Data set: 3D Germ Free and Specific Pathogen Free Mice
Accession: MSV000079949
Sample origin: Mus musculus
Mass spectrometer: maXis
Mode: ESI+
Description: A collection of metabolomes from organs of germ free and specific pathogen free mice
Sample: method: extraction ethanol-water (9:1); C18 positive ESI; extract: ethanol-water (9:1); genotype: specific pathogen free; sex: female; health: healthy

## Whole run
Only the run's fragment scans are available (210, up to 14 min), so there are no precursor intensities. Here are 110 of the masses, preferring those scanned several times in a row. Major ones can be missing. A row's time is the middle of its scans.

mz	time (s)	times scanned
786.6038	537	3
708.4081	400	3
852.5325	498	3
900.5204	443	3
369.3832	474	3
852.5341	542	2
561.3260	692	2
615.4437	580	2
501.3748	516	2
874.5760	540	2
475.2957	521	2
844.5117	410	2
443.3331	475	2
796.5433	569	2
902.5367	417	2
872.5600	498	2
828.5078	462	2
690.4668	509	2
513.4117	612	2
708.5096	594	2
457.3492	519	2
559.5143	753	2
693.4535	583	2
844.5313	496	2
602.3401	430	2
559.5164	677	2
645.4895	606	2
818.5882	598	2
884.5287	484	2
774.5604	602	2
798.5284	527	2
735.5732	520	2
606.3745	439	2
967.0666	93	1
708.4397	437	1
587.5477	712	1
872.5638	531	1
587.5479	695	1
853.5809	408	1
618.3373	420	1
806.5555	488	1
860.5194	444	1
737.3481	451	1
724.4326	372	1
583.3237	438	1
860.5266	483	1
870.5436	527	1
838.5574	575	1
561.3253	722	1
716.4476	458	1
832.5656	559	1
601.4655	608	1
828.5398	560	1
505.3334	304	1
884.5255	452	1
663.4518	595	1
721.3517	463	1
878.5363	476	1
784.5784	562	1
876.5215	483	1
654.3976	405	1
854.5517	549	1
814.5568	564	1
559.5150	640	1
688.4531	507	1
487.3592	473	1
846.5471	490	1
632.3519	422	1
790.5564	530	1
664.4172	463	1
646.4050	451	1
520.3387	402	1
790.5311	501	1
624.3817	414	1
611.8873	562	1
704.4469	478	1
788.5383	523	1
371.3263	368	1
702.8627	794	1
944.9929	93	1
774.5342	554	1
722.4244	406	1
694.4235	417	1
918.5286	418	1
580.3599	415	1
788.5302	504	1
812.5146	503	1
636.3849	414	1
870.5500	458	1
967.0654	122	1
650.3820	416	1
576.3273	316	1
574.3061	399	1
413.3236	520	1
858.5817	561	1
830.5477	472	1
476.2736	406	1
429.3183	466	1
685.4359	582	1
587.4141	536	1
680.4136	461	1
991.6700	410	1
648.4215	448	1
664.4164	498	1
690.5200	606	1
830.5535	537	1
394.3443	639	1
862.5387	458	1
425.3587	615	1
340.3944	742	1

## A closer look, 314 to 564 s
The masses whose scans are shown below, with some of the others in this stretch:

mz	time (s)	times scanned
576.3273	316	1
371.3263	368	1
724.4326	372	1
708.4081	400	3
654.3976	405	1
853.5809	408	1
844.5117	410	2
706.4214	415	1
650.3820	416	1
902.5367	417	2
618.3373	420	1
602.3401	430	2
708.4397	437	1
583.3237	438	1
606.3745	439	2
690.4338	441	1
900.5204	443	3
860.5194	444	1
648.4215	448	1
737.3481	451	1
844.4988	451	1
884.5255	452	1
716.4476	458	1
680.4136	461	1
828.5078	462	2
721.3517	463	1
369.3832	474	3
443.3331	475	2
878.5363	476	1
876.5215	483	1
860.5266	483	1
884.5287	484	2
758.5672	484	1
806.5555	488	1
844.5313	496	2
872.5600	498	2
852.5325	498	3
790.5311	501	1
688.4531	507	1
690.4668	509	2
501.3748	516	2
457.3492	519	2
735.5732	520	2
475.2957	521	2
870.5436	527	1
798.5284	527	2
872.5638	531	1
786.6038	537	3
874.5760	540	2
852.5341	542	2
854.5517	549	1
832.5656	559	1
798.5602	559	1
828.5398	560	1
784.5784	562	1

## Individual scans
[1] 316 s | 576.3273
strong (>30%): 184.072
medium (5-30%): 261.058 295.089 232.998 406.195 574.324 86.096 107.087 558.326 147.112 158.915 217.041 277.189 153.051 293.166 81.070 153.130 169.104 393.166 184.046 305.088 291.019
Ion formula probably C28H51NO9P+.
Annotated peaks:
- 81.070 C6H9+
- 86.096 C5H12N+
- 393.166 C17H30O8P+ (loss of C11H21NO)

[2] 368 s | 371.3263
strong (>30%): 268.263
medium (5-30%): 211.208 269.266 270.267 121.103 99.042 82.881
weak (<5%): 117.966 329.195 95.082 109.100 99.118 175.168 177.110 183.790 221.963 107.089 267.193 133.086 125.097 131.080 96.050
Composition C21H43N2O3+; not identified further.
Annotated peaks:
- 99.118 C7H15+
- 268.263 C17H34NO+ (loss of C4H9NO2)

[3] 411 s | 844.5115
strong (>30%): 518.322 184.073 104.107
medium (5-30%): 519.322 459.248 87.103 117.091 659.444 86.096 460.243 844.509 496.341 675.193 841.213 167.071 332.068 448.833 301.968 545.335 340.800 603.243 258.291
Low-mass fragments fit 117.091 C6H13O2+, 104.107 C5H14NO+, 86.096 C5H12N+. Possible markers: 104.107 (choline).

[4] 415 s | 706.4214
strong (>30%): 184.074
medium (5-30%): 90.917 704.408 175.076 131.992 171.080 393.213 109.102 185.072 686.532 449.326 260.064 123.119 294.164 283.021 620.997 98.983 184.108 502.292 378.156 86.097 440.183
Low-mass fragments fit 109.102 C8H13+, 86.097 C5H12N+.

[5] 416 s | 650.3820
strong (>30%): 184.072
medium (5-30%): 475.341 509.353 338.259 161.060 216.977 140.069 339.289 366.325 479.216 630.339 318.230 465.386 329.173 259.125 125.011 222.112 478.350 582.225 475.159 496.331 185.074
Formula only (level 4): ion C35H57NO8P+; adduct uncertain.
Annotated peaks:
- 161.060 C10H9O2+
- 216.977 C6H4NO6P+•
- 222.112 C12H16NO3+
- 339.289 C21H39O3+
- 475.341 C29H47O5+ (loss of C6H10NO3P)
- 479.216 C25H36O7P+ (loss of C10H21NO)

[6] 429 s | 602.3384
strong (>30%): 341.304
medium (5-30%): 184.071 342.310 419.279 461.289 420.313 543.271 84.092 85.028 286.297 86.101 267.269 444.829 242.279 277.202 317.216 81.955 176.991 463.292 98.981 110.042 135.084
Low-mass fragments fit 85.028 C4H5O2+.

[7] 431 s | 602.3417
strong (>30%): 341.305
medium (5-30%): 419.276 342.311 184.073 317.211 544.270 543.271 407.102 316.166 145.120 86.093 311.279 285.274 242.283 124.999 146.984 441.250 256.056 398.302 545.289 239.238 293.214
A weak lead: PC 20:1;O, C28H54NO9P, [M+Na]+.
Annotated peaks:
- 146.984 C4H4O4P+
- 239.238 C16H31O+
- 256.056 C5H16NNaO7P+
- 293.214 C21H27N+•
- 317.211 C20H29O3+
- 341.305 C21H41O3+
- 419.276 C23H40NaO5+ (loss of C5H14NO4P)
- 543.271 C25H45NaO9P+ (loss of C3H9N)

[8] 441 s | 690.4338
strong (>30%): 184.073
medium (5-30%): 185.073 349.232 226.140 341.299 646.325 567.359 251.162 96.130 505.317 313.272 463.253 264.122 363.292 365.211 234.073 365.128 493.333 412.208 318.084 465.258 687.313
A weak lead: PS 29:2, C35H64NO10P, [M+H]+.
Annotated peaks:
- 234.073 C5H17NO7P+
- 264.122 C14H18NO4+
- 365.128 C22H22O3P+
- 365.211 C24H29O3+
- 412.208 C17H35NO8P+
- 493.333 C32H45O4+

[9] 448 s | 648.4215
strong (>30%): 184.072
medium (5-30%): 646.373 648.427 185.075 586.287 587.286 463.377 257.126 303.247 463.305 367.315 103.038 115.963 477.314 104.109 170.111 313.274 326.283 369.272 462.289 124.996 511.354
Ion formula probably C33H63NO9P+. Class: Glycerophospholipids.
Annotated peaks:
- 103.038 C4H7O3+
- 313.274 C19H37O3+
- 326.283 C23H36N+
- 463.377 C29H51O4+ (loss of C4H12NO5P)
- 511.354 C29H52O5P+ (loss of C4H11NO4)
- 648.427 precursor

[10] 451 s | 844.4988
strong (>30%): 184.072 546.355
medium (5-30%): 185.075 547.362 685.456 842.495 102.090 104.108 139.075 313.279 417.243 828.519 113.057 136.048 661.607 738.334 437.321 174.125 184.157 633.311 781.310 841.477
Low-mass fragments fit 104.108 C5H14NO+.

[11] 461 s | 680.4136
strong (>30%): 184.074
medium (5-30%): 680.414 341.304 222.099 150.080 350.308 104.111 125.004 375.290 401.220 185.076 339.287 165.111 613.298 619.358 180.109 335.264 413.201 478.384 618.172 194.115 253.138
Ion formula probably C33H63NO11P+.
Annotated peaks:
- 165.111 C7H17O4+
- 341.304 C21H41O3+
- 375.290 C24H39O3+
- 619.358 C31H56O10P+ (loss of C2H7NO)
- 680.414 precursor

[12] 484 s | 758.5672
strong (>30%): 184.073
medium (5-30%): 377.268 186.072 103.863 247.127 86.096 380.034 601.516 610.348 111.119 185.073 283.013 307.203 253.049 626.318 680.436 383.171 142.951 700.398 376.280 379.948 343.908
[M+H]+ of PC 34:2, C42H80NO8P (rule-based lipid annotation).
Annotated peaks:
- 86.096 C5H12N+
- 307.203 C15H32O4P+
- 377.268 C23H37O4+
- 601.516 C39H69O4+

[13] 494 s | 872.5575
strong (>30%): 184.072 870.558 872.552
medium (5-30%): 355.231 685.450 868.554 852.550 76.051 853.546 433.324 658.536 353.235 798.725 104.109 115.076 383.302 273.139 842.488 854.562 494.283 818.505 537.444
Ion formula probably C46H83NO12P+. A better scan would help confirm this.
Annotated peaks:
- 115.076 C6H11O2+
- 355.231 C16H35O8+
- 537.444 C33H62O3P+
- 658.536 C41H73NO3P+
- 818.505 C46H75O10P+•
- 853.546 C46H80NO11P+•

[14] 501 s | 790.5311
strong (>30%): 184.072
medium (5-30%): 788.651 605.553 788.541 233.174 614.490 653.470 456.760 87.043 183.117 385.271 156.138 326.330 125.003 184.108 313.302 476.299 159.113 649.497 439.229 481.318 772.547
Low-mass fragments fit 87.043 C4H7O2+.

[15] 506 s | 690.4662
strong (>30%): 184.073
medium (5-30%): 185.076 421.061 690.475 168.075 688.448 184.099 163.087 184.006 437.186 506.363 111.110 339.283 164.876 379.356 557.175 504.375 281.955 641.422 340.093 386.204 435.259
A weak lead: PS 30:0, C36H70NO10P, [M+H-H2O]+. A better scan would help confirm this.
Annotated peaks:
- 340.093 C15H19NO6P+
- 379.356 C25H47O2+
- 506.363 C26H53NO6P+ (loss of C10H16O3)
- 690.475 precursor

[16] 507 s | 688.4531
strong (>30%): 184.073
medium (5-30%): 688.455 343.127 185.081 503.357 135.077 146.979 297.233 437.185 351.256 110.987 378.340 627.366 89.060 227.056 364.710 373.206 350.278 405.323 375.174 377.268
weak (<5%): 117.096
Probably PS 30:1, C36H68NO10P, as [M+H-H2O]+.
Annotated peaks:
- 185.081 C9H13O4+
- 227.056 C10H11O6+
- 377.268 C23H37O4+
- 688.455 precursor

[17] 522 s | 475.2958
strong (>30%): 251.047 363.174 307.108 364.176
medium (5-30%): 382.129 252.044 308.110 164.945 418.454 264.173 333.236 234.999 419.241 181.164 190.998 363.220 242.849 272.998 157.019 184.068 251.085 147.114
Composition C28H44O4P+; not identified further. Class: Organic phosphoric acids and derivatives.
Ranked candidates for C28H43O4P [M+H]+:
- bis(4-tert-butylphenyl) 2-ethylhexyl phosphate, CCCCC(CC)COP(=O)(Oc1ccc(C(C)(C)C)cc1)Oc1ccc(C(C)(C)C)cc1 (0.20)
- CC(C)(C)CC(C)(C)c1ccc(OP(=O)(O)Oc2ccc(C(C)(C)CC(C)(C)C)cc2)cc1 (0.17)
- bis(2,4-ditert-butylphenyl) hydrogen phosphate, CC(C)(C)c1ccc(OP(=O)(O)Oc2ccc(C(C)(C)C)cc2C(C)(C)C)c(C(C)(C)C)c1 (0.05)
- bis(4-octylphenyl) hydrogen phosphate, CCCCCCCCc1ccc(OP(=O)(O)Oc2ccc(CCCCCCCC)cc2)cc1 (0.03)
- something else (0.55)
Annotated peaks:
- 251.047 C12H12O4P+
- 307.108 C16H20O4P+ (loss of C12H24)
- 363.174 C20H28O4P+ (loss of C8H16)

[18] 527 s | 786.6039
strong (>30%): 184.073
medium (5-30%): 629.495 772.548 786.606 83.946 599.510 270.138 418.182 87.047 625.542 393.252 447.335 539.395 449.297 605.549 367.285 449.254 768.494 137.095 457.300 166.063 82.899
Fragments are those of a phosphatidylcholine. Mass fits PC 36:2, C44H84NO8P, as [M+H]+.
Annotated peaks:
- 166.063 C5H13NO3P+
- 367.285 C22H39O4+
- 605.549 C39H73O4+ (loss of C5H12NO4P)
- 786.606 precursor

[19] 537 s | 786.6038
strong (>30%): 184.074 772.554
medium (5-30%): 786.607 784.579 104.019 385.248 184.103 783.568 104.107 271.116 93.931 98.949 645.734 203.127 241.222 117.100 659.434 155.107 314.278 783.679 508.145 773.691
Level 3: PC 36:2 | C44H84NO8P | [M+H]+. Only the total of carbons and double bonds is known.
Annotated peaks:
- 104.107 C5H14NO+
- 155.107 C9H15O2+
- 203.127 C10H19O4+
- 385.248 C21H38O4P+
- 786.607 precursor

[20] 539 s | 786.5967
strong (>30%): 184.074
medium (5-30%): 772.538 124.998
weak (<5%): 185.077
[M+H]+ of PC 36:2, C44H84NO8P (rule-based lipid annotation).

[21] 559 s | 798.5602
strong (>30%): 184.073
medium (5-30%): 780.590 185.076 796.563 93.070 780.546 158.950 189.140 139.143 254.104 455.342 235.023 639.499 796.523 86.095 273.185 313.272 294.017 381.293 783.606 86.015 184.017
A weak lead: PC 36:4;O, C44H80NO9P, [M+H]+.
Annotated peaks:
- 93.070 C7H9+
- 184.017 C7H7NO3P+
- 235.023 C11H7O6+
- 254.104 C12H16NO5+
- 273.185 C18H25O2+
- 313.272 C19H37O3+
- 455.342 C29H45NO3+•

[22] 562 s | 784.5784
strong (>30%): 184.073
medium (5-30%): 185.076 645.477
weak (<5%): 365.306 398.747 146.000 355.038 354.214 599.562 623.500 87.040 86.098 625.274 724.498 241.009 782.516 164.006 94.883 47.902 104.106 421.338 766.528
A weak lead: PC 36:3, C44H82NO8P, [M+H]+. A better scan would help confirm this.
Annotated peaks:
- 365.306 C23H41O3+

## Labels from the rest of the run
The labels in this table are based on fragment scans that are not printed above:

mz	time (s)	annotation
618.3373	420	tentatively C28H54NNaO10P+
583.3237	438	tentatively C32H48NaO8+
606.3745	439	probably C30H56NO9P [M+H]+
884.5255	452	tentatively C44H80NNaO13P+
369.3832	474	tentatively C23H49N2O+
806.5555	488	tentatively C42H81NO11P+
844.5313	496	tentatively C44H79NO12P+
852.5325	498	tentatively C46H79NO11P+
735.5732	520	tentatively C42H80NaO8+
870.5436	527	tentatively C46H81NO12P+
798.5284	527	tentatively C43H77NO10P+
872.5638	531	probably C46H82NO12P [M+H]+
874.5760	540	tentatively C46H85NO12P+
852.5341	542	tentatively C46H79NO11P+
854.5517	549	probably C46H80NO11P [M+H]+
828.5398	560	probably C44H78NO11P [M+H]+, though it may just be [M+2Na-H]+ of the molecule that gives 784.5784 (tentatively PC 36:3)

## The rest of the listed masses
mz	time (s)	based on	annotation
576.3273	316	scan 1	tentatively C28H51NO9P+
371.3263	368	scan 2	C21H43N2O3+
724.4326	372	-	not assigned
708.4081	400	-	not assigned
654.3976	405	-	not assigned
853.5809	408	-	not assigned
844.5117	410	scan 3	not assigned
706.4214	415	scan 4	not assigned
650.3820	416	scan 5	C35H57NO8P+
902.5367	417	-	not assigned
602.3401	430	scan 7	tentatively PC 20:1;O, C28H54NO9P [M+Na]+
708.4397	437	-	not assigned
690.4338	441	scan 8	tentatively PS 29:2, C35H64NO10P [M+H]+
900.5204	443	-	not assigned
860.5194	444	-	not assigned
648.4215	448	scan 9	tentatively C33H63NO9P+
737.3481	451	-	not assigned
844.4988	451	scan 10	not assigned
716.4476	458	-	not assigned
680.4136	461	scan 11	tentatively C33H63NO11P+
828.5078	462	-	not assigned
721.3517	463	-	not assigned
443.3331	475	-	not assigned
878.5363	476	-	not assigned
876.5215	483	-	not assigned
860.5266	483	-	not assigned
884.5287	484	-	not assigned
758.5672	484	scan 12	PC 34:2, C42H80NO8P [M+H]+
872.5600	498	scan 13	tentatively C46H83NO12P+
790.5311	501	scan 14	not assigned
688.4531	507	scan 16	likely PS 30:1, C36H68NO10P [M+H-H2O]+
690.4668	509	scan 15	tentatively PS 30:0, C36H70NO10P [M+H-H2O]+
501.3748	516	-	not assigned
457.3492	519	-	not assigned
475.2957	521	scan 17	C28H44O4P+
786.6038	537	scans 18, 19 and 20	PC 36:2, C44H84NO8P [M+H]+
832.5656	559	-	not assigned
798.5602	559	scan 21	tentatively PC 36:4;O, C44H80NO9P [M+H]+
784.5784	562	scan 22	tentatively PC 36:3, C44H82NO8P [M+H]+